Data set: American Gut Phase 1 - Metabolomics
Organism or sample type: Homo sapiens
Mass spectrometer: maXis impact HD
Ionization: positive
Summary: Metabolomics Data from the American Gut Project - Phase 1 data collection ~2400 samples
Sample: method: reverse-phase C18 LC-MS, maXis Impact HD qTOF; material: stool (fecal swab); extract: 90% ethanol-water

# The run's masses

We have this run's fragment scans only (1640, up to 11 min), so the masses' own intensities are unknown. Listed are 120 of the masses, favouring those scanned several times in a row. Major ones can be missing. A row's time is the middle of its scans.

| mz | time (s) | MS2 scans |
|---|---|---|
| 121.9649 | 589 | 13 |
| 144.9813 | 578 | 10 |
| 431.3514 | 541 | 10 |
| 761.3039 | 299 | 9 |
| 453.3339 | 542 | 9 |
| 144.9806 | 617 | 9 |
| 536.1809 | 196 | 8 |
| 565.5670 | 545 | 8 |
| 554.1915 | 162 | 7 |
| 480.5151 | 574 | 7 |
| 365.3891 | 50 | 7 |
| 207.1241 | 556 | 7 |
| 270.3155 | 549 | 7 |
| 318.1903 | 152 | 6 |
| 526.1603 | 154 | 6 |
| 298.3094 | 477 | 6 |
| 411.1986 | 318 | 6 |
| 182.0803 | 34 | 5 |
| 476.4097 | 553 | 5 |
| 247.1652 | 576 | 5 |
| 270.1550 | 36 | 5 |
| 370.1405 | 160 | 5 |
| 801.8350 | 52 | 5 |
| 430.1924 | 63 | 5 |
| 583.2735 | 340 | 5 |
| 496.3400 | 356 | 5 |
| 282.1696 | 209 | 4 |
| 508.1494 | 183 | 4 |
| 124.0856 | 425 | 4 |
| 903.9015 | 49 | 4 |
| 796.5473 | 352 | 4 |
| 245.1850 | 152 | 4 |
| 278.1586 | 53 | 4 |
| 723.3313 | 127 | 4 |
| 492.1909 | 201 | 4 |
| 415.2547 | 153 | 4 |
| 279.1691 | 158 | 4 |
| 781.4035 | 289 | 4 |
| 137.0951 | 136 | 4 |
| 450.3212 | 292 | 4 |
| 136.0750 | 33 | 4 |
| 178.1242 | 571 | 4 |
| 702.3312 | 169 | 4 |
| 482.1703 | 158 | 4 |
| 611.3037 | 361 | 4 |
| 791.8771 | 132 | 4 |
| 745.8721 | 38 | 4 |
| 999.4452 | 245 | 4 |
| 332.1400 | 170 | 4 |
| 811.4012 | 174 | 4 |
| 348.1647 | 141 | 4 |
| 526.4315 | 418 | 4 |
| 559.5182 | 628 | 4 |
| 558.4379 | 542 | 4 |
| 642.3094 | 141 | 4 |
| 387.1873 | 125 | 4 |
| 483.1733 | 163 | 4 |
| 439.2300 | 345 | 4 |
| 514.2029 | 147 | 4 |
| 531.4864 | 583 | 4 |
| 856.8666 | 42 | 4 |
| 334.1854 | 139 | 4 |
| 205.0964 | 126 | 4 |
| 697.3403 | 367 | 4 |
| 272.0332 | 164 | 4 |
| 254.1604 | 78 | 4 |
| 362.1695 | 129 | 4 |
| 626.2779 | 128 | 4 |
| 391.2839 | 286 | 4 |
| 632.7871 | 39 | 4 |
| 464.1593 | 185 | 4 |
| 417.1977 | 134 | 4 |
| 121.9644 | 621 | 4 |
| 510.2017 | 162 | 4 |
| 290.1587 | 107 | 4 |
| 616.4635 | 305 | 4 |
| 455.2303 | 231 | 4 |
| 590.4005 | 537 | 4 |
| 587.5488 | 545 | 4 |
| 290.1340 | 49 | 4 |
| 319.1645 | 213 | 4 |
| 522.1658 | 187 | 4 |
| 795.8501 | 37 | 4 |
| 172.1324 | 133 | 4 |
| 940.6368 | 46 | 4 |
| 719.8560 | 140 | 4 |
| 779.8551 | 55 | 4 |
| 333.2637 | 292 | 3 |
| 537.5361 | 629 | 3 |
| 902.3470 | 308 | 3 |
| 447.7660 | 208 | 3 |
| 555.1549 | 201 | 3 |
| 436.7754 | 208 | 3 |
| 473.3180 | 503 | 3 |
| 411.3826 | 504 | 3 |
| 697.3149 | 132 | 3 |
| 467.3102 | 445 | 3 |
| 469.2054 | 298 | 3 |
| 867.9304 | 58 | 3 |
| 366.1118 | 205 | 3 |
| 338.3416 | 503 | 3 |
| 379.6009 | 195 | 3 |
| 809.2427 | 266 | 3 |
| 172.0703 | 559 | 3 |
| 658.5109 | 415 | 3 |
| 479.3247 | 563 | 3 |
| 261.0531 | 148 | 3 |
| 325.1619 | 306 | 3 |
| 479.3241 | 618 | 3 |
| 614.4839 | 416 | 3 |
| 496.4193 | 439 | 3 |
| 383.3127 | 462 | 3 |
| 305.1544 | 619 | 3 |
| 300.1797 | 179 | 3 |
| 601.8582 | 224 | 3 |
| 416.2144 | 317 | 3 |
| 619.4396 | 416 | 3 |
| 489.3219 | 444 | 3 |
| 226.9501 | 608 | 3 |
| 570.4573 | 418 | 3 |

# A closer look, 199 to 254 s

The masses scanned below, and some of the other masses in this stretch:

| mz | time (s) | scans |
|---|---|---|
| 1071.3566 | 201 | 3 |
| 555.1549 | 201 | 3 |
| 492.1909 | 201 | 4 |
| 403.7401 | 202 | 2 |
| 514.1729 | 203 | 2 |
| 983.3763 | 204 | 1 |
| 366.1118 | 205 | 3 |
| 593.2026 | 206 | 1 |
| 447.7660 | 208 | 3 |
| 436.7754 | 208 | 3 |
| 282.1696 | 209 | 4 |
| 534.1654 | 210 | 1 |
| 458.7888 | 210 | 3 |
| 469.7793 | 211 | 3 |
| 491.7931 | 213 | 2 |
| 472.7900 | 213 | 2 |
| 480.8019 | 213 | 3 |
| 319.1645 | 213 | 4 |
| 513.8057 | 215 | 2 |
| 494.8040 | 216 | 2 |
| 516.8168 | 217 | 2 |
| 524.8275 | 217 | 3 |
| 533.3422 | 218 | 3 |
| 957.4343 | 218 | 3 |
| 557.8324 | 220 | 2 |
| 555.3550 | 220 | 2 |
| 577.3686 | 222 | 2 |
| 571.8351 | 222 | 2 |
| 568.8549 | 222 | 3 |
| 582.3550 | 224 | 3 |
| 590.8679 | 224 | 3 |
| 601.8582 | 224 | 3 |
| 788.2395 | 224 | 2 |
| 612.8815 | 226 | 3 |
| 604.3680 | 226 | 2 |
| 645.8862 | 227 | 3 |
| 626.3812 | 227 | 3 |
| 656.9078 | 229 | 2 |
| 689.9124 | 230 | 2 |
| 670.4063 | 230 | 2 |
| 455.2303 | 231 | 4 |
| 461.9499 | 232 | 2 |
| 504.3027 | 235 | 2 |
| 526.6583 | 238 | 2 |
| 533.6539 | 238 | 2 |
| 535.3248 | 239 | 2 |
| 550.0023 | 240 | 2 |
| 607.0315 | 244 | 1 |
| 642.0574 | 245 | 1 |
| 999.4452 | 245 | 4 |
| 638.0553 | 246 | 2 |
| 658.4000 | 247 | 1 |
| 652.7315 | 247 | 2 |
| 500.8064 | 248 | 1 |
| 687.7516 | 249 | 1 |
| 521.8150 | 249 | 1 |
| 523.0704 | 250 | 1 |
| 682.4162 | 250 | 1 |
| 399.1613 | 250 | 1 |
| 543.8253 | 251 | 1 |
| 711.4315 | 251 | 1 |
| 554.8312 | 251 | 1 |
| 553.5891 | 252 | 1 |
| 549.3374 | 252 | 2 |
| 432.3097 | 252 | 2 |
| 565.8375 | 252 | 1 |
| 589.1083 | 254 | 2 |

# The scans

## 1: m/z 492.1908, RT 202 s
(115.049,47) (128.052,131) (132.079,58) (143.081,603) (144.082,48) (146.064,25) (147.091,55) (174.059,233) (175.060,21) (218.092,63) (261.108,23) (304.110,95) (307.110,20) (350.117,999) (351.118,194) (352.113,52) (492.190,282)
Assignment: Likely CCN1CCN(C(=O)NC(C(=O)NCC2NC(C(=O)O)C(C)(C)S2)c2ccccc2)C(=O)C1=O (C22H29N5O6S, [M+H]+).
Peak assignments: 492.190: C22H30N5O6S+ precursor | 350.117: C16H20N3O4S+ (piece *C(=O)NC(C(=O)NCC1NC(C(=O)O)C(C)(C)S1)c1ccccc1) | 304.110: C15H18N3O2S+ | 218.092: C11H12N3O2+ | 174.059: C7H12NO2S+ (piece *CC1NC(C(=O)O)C(C)(C)S1) | 147.091: C9H11N2+ | 143.081: C6H11N2O2+ (piece *N1CCN(CC)C(=O)C1=O) | 128.052: C6H10NS+
Structure candidates for C22H29N5O6S [M+H]+, most likely first: CCN1CCN(C(=O)NC(C(=O)NCC2NC(C(=O)O)C(C)(C)S2)c2ccccc2)C(=O)C1=O: 0.77 | not listed: 0.23

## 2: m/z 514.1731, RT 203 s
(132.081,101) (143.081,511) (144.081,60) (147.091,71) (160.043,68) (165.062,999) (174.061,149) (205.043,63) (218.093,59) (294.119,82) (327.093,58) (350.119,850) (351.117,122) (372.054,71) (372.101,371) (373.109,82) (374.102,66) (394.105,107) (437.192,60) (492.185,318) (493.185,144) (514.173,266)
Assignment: Appears at about the same time as scan 1, and the two masses fit one molecule, C22H29N5O6S, as [M+H]+ there and [M+Na]+ here. So this ion is probably C22H29N5NaO6S+.
Peak assignments: 514.173: C22H29N5NaO6S+ precursor | 374.102: C17H21NNaO5S+ | 372.054: C18H14NO6S+ | 351.117: C20H19N2O2S+ | 160.043: C6H10NO2S+ | 147.091: C9H11N2+ | 144.081: C10H10N+ | 143.081: C6H11N2O2+ | 132.081: C9H10N+
Structure candidates for C22H29N5O6S [M+Na]+, most likely first: CCN1CCN(C(=O)NC(C(=O)NCC2NC(C(=O)O)C(C)(C)S2)c2ccccc2)C(=O)C1=O: 0.35 | CCN1CCN(C(=O)NC(C(=O)NC(C(=O)O)C2NCC(C)(C)S2)c2ccccc2)C(=O)C1=O (in silico): 0.05 | not listed: 0.60

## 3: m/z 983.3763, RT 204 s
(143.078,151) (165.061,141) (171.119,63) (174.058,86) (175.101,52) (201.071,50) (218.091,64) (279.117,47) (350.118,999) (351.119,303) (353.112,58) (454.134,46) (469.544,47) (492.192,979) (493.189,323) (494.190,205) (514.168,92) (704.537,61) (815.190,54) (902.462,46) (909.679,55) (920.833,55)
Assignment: Appears at about the same time as scan 1, and the two masses fit one molecule, C22H29N5O6S, as [M+H]+ there and [2M+H]+ here. That would make the ion C44H59N10O12S2+.
Peak assignments: 815.190: C32H35N10O12S2+ | 218.091: C11H12N3O2+ | 175.101: C6H15N4S+ | 174.058: C7H12NO2S+

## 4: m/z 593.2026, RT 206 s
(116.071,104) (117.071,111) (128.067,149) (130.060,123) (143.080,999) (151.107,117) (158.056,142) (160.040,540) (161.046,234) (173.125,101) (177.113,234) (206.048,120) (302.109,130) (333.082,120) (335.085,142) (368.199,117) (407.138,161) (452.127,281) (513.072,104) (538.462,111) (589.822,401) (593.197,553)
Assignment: Small ions: 151.107 C5H15N2O3+, 116.071 C5H10NO2+.

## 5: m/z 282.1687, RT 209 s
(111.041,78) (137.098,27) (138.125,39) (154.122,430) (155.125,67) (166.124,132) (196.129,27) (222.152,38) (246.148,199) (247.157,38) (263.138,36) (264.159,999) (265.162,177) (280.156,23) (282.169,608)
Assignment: Mass differences fit H2O to 264.159, 2 H2O to 246.148. Tentative formulas, best first: C15H24NO4+, score 0.90. The first would be C15H23NO4 as [M+H]+. Under C15H24NO4+: peaks explained: 264.159 C15H22NO3+, 246.148 C15H20NO2+, 154.122 C9H16NO+.

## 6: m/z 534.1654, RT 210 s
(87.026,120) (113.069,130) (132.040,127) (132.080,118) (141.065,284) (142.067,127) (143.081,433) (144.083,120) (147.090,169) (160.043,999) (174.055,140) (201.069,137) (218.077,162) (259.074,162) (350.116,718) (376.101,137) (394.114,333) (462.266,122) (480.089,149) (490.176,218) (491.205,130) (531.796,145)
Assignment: Ion formula probably C23H28N5O8S+.
Peak assignments: 490.176: C22H28N5O6S+ | 394.114: C19H16N5O5+ | 350.116: C16H20N3O4S+ | 218.077: C7H12N3O5+ | 174.055: C10H8NO2+ | 160.043: C6H10NO2S+ | 147.090: C9H11N2+ | 143.081: C6H11N2O2+ | 141.065: C6H9N2O2+ | 132.080: C9H10N+ | 132.040: C3H6N3O3+ | 87.026: C4H7S+
Structure candidates for C23H27N5O8S [M+H]+, most likely first: CCN1CCN(C(=O)NC(C(=O)NC2C(=O)[N+]3([O-])C2SC(C)(C)C3C(=O)O)c2ccccc2)C(=O)C1=O: 0.06 | CCN1CCN(C(=O)NC(O)(C(=O)NC2C(=O)N3C2SC(C)(C)C3C(=O)O)c2ccccc2)C(=O)C1=O: 0.06 | CCN1CCN(C(=O)NC(C(=O)NOC2C(=O)N3C2SC(C)(C)C3C(=O)O)c2ccccc2)C(=O)C1=O: 0.05 | CCN1CCN(C(=O)NC(C(=O)NC2C(=O)N3C2SC(C)(C)C3C(=O)O)c2cccc(O)c2)C(=O)C1=O (in silico): 0.04 | not listed: 0.79

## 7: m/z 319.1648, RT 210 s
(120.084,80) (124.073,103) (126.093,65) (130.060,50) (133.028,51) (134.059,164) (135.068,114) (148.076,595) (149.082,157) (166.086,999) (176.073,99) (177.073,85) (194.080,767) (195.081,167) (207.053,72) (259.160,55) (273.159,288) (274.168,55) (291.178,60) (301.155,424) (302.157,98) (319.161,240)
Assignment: Likely formula C17H22N2O4 ([M+H]+, ion C17H23N2O4+).
Peak assignments: 319.161: C17H23N2O4+ precursor | 301.155: C17H21N2O3+ | 273.159: C16H21N2O2+ | 194.080: C10H12NO3+ | 166.086: C9H12NO2+ | 148.076: C9H10NO+ | 135.068: C8H9NO+• | 134.059: C8H8NO+ | 133.028: C8H5O2+

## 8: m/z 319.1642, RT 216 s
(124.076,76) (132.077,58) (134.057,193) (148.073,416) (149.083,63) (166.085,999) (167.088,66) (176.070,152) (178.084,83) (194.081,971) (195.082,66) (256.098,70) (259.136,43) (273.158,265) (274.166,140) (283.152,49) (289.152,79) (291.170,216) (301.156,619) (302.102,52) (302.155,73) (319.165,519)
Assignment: Likely formula C17H22N2O4 ([M+H]+, ion C17H23N2O4+).
Peak assignments: 319.165: C17H23N2O4+ precursor | 301.156: C17H21N2O3+ | 291.170: C16H23N2O3+ | 274.166: C16H22N2O2+• | 273.158: C16H21N2O2+ | 194.081: C10H12NO3+ | 176.070: C10H10NO2+ | 166.085: C9H12NO2+ | 124.076: C7H10NO+

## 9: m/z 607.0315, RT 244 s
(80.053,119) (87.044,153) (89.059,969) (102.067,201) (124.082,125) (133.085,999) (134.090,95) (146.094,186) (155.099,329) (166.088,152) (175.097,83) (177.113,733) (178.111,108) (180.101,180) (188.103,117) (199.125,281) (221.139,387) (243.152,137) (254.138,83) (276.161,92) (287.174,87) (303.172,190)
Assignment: Small ions: 89.059 C4H9O2+, 87.044 C4H7O2+. Often a marker: 89.059 (polyethylene glycol unit); isomers are possible.

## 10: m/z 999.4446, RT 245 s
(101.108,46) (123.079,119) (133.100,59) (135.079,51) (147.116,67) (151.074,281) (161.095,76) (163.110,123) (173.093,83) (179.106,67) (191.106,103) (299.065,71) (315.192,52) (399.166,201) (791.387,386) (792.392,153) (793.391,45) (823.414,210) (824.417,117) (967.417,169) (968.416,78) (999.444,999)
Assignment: Likely formula C49H66N4O18 ([M+H]+, ion C49H67N4O18+). Class: Naphthofurans.
Peak assignments: 999.444: C49H67N4O18+ precursor | 967.417: C48H63N4O17+ | 315.192: C15H27N2O5+ | 299.065: C15H11N2O5+ | 191.106: C12H15O2+ | 179.106: C11H15O2+ | 173.093: C10H11N3+• | 163.110: C9H13N3+• | 161.095: C11H13O+ | 151.074: C9H11O2+ | 147.116: C11H15+ | 135.079: C7H9N3+• | 133.100: C10H13+ | 123.079: C8H11O+ | 101.108: C5H13N2+
Structure candidates for C49H66N4O18 [M+H]+, most likely first: COC1C=COC2(C)Oc3c(C)c(O)c4c(OC5OC(C(=O)O)C(O)C(O)C5O)c(c(C=NN5CCN(C)CC5)c(O)c4c3C2=O)NC(=O)C(C)=CC=CC(C)C(O)C(C)C(O)C(C)C(OC(C)=O)C1C: 0.10 | COC1C=COC2(C)Oc3c(C)c(OC4OC(C(=O)O)C(O)C(O)C4O)c4c(O)c(c(C=NN5CCN(C)CC5)c(O)c4c3C2=O)NC(=O)C(C)=CC=CC(C)C(O)C(C)C(O)C(C)C(OC(C)=O)C1C: 0.04 | COC1C=COC2(C)Oc3c(C)c(O)c4c(O)c(c(C=NN5CCN(C)CC5)c(OC5OC(C(=O)O)C(O)C(O)C5O)c4c3C2=O)NC(=O)C(C)=CC=CC(C)C(O)C(C)C(O)C(C)C(OC(C)=O)C1C: 0.03 | COC1C=COC2(C)Oc3c(C)c(O)c4c(O)c(c(C=NN5CCN(C)CC5)c(O)c4c3C2=O)NC(=O)C(C)=CC=CC(C)C(O)C(C)C(OC2OC(C(=O)O)C(O)C(O)C2O)C(C)C(OC(C)=O)C1C (in silico): 0.03 | not listed: 0.80

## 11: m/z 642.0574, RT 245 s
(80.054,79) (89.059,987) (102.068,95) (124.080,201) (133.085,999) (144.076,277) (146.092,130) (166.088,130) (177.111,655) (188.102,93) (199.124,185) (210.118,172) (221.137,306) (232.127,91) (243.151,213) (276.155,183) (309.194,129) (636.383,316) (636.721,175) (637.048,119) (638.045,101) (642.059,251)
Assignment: Small ions: 144.076 C5H10N3O2+, 89.059 C4H9O2+. Often a marker: 89.059 (polyethylene glycol unit); isomers are possible.

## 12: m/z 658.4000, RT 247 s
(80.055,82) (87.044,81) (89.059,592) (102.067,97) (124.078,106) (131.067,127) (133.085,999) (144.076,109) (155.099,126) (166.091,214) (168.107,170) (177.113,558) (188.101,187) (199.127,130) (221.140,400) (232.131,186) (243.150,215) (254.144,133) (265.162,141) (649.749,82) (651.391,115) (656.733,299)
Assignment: Small ions: 144.076 C5H10N3O2+, 89.059 C4H9O2+, 87.044 C4H7O2+. Often a marker: 89.059 (polyethylene glycol unit); isomers are possible.

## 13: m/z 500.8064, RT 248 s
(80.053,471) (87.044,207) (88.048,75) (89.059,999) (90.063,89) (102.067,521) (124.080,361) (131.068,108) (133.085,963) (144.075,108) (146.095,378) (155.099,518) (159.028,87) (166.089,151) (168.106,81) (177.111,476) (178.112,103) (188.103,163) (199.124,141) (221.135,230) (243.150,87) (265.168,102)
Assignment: Small ions: 89.059 C4H9O2+, 87.044 C4H7O2+. Often a marker: 89.059 (polyethylene glycol unit); isomers are possible.

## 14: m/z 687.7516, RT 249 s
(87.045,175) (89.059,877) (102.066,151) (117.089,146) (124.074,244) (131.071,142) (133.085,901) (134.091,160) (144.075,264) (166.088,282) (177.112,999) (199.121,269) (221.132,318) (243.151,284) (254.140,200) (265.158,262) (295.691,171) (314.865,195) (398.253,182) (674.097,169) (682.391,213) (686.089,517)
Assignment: Small ions: 131.071 C6H11O3+, 102.066 C3H8N3O+, 89.059 C4H9O2+. Often a marker: 89.059 (polyethylene glycol unit); isomers are possible.

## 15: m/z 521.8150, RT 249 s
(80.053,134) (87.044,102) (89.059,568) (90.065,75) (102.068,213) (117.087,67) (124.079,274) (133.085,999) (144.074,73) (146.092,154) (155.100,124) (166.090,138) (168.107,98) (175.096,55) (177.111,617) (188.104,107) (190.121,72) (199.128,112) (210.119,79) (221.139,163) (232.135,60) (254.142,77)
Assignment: Small ions: 89.059 C4H9O2+, 87.044 C4H7O2+. Often a marker: 89.059 (polyethylene glycol unit); isomers are possible.

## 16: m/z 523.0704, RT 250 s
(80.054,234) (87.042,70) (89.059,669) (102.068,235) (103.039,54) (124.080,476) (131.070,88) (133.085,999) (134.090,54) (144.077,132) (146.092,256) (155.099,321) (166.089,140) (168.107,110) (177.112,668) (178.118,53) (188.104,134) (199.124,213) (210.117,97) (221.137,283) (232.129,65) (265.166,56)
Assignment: Small ions: 103.039 C4H7O3+, 89.059 C4H9O2+. Often a marker: 89.059 (polyethylene glycol unit); isomers are possible.

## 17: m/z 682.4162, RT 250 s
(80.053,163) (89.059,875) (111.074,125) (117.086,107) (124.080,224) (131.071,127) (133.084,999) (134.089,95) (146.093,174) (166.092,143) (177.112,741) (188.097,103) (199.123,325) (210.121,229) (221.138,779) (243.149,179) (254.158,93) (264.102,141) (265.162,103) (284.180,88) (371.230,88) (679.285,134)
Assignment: Ion formula probably C36H60NO11+. A better scan would help confirm this.
Peak assignments: 264.102: C17H14NO2+ | 221.138: C10H21O5+ | 131.071: C6H11O3+ | 89.059: C4H9O2+
Structure candidates for C36H56O11 [M+NH4]+, most likely first: Medicagenic acid 3-O-beta-D-glucoside, CC1(C)CCC2(C(=O)O)CCC3(C)C(=CCC4C5(C)CC(O)C(OC6OC(CO)C(O)C(O)C6O)C(C)(C(=O)O)C5CCC43C)C2C1: 0.08 | CC1(CO)CCC2(C(=O)OC3OC(CO)C(O)C(O)C3O)CCC3(C)C(=CCC4C5(C)CCC(O)C(C)(C(=O)O)C5CCC43C)C2C1: 0.04 | CC1(C)CCC2(C(=O)OC3OC(CO)C(O)C(O)C3O)C(O)CC3(C)C(=CCC4C5(C)CCC(O)C(C)(C(=O)O)C5CCC43C)C2C1: 0.03 | not listed: 0.85

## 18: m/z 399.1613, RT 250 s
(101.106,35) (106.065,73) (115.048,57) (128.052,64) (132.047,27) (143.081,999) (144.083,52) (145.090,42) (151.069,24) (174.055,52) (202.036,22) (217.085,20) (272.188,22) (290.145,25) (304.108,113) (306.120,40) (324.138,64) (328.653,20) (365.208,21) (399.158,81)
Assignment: Small ions: 143.081 C6H11N2O2+, 106.065 C7H8N+.

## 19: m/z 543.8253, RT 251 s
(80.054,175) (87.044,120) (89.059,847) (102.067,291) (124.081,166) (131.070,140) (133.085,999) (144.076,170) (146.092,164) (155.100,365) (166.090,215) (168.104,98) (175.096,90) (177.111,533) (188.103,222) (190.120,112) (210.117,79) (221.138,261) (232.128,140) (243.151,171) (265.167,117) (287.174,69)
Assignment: Small ions: 144.076 C5H10N3O2+, 89.059 C4H9O2+, 87.044 C4H7O2+. Often a marker: 89.059 (polyethylene glycol unit); isomers are possible.

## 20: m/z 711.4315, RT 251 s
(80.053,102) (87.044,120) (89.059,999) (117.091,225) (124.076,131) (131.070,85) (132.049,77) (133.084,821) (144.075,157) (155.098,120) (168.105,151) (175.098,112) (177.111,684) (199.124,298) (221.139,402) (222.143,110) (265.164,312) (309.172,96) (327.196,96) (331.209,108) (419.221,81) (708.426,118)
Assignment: Small ions: 144.075 C5H10N3O2+, 124.076 C7H10NO+, 89.059 C4H9O2+, 87.044 C4H7O2+. Often a marker: 89.059 (polyethylene glycol unit); isomers are possible.

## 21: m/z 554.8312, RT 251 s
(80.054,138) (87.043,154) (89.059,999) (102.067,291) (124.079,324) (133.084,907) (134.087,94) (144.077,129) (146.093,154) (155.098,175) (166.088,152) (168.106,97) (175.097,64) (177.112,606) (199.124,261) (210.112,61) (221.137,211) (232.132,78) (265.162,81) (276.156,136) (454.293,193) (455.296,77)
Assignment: Small ions: 89.059 C4H9O2+, 87.043 C4H7O2+. Often a marker: 89.059 (polyethylene glycol unit); isomers are possible.

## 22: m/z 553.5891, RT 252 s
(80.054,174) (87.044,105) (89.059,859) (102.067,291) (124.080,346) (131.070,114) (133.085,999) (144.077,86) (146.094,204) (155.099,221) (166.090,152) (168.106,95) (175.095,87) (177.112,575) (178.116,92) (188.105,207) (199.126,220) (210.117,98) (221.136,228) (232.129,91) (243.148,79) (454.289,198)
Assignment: Small ions: 89.059 C4H9O2+, 87.044 C4H7O2+. Often a marker: 89.059 (polyethylene glycol unit); isomers are possible.

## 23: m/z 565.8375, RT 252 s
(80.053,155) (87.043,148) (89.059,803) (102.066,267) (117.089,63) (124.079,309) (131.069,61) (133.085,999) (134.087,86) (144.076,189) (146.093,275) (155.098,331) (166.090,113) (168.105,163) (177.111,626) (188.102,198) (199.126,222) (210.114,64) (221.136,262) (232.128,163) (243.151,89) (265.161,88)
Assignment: Small ions: 144.076 C5H10N3O2+, 89.059 C4H9O2+, 87.043 C4H7O2+. Often a marker: 89.059 (polyethylene glycol unit); isomers are possible.

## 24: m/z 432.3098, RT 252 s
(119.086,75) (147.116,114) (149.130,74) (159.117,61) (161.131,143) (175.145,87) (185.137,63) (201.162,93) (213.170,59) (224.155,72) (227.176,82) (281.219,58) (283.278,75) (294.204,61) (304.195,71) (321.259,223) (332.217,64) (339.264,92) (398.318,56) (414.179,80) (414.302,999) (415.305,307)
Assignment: Composition C26H42NO4+; not identified further.
Peak assignments: 414.302: C26H40NO3+ | 294.204: C17H28NO3+ | 201.162: C15H21+ | 161.131: C12H17+ | 159.117: C12H15+ | 147.116: C11H15+

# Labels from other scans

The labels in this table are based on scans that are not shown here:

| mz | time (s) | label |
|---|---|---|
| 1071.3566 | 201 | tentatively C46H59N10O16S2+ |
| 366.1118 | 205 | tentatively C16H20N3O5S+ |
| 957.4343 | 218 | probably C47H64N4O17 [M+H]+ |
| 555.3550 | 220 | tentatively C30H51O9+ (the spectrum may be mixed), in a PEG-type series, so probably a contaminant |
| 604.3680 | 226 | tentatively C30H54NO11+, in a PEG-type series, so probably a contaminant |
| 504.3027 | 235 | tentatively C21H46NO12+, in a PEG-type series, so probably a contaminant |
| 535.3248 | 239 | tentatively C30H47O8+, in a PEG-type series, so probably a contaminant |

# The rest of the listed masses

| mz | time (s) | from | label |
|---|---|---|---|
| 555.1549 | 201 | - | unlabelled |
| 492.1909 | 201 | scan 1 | likely CCN1CCN(C(=O)NC(C(=O)NCC2NC(C(=O)O)C(C)(C)S2)c2ccccc2)C(=O)C1=O, C22H29N5O6S [M+H]+ |
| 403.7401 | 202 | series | probably a PEG-type polymer or detergent, in a series 44.026 Da apart in neutral mass |
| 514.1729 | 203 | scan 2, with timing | probably [M+Na]+ of the molecule that gives 492.1909 (C22H29N5O6S) |
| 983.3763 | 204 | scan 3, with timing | probably [2M+H]+ of the molecule that gives 492.1909 (C22H29N5O6S) |
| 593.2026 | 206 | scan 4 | unlabelled |
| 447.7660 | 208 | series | probably a PEG-type polymer or detergent, in a series 44.026 Da apart in neutral mass |
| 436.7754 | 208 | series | probably a PEG-type polymer or detergent, in a series 44.026 Da apart in neutral mass |
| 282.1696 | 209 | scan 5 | unlabelled |
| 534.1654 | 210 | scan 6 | tentatively C23H28N5O8S+ |
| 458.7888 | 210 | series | probably a PEG-type polymer or detergent, in a series 44.026 Da apart in neutral mass |
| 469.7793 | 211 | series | probably a PEG-type polymer or detergent, in a series 44.026 Da apart in neutral mass |
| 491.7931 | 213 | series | probably a PEG-type polymer or detergent, in a series 44.026 Da apart in neutral mass |
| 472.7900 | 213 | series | probably a PEG-type polymer or detergent, in a series 44.026 Da apart in neutral mass |
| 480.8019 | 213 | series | probably a PEG-type polymer or detergent, in a series 44.026 Da apart in neutral mass |
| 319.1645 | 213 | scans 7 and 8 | probably C17H22N2O4 [M+H]+ |
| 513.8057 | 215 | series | probably a PEG-type polymer or detergent, in a series 44.026 Da apart in neutral mass |
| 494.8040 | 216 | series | probably a PEG-type polymer or detergent, in a series 44.026 Da apart in neutral mass |
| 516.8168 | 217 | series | probably a PEG-type polymer or detergent, in a series 44.026 Da apart in neutral mass |
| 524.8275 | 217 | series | probably a PEG-type polymer or detergent, in a series 44.026 Da apart in neutral mass |
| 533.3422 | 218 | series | probably a PEG-type polymer or detergent, in a series 44.026 Da apart in neutral mass |
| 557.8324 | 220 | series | probably a PEG-type polymer or detergent, in a series 44.026 Da apart in neutral mass |
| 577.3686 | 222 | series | probably a PEG-type polymer or detergent, in a series 44.026 Da apart in neutral mass |
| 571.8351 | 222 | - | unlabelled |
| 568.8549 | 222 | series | probably a PEG-type polymer or detergent, in a series 44.026 Da apart in neutral mass |
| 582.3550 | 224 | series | probably a PEG-type polymer or detergent, in a series 44.026 Da apart in neutral mass |
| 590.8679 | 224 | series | probably a PEG-type polymer or detergent, in a series 44.026 Da apart in neutral mass |
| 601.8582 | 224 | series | probably a PEG-type polymer or detergent, in a series 44.026 Da apart in neutral mass |
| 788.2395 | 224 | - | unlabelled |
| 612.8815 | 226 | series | probably a PEG-type polymer or detergent, in a series 44.026 Da apart in neutral mass |
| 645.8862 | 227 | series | probably a PEG-type polymer or detergent, in a series 44.026 Da apart in neutral mass |
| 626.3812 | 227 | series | probably a PEG-type polymer or detergent, in a series 44.026 Da apart in neutral mass |
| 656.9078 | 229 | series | probably a PEG-type polymer or detergent, in a series 44.026 Da apart in neutral mass |
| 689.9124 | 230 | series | probably a PEG-type polymer or detergent, in a series 44.026 Da apart in neutral mass |
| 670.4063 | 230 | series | probably a PEG-type polymer or detergent, in a series 44.026 Da apart in neutral mass |
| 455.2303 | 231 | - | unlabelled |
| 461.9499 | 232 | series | probably a PEG-type polymer or detergent, in a series 44.026 Da apart in neutral mass |
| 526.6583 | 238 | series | probably a PEG-type polymer or detergent, in a series 44.026 Da apart in neutral mass |
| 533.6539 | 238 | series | probably a PEG-type polymer or detergent, in a series 44.026 Da apart in neutral mass |
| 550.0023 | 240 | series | probably a PEG-type polymer or detergent, in a series 44.026 Da apart in neutral mass |
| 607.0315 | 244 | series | probably a PEG-type polymer or detergent, in a series 44.026 Da apart in neutral mass |
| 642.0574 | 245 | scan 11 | unlabelled |
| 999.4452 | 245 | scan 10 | probably C49H66N4O18 [M+H]+ |
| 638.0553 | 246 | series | probably a PEG-type polymer or detergent, in a series 44.026 Da apart in neutral mass |
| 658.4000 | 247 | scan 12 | unlabelled |
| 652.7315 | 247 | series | probably a PEG-type polymer or detergent, in a series 44.026 Da apart in neutral mass |
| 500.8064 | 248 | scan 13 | unlabelled |
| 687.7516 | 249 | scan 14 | unlabelled |
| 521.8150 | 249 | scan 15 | unlabelled |
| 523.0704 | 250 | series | probably a PEG-type polymer or detergent, in a series 44.026 Da apart in neutral mass |
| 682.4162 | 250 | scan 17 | tentatively C36H60NO11+ |
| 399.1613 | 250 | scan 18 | unlabelled |
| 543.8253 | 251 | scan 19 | unlabelled |
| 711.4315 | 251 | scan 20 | unlabelled |
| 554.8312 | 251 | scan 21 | unlabelled |
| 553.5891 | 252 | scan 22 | unlabelled |
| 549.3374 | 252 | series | probably a PEG-type polymer or detergent, in a series 44.026 Da apart in neutral mass |
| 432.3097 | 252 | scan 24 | C26H42NO4+ |
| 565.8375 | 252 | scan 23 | unlabelled |
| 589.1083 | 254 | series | probably a PEG-type polymer or detergent, in a series 44.026 Da apart in neutral mass |

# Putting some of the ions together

- At 201 s, 3 masses probably come from one molecule, likely CCN1CCN(C(=O)NC(C(=O)NCC2NC(C(=O)O)C(C)(C)S2)c2ccccc2)C(=O)C1=O (C22H29N5O6S): 492.1909 [M+H]+, 514.1729 [M+Na]+ and 983.3763 [2M+H]+.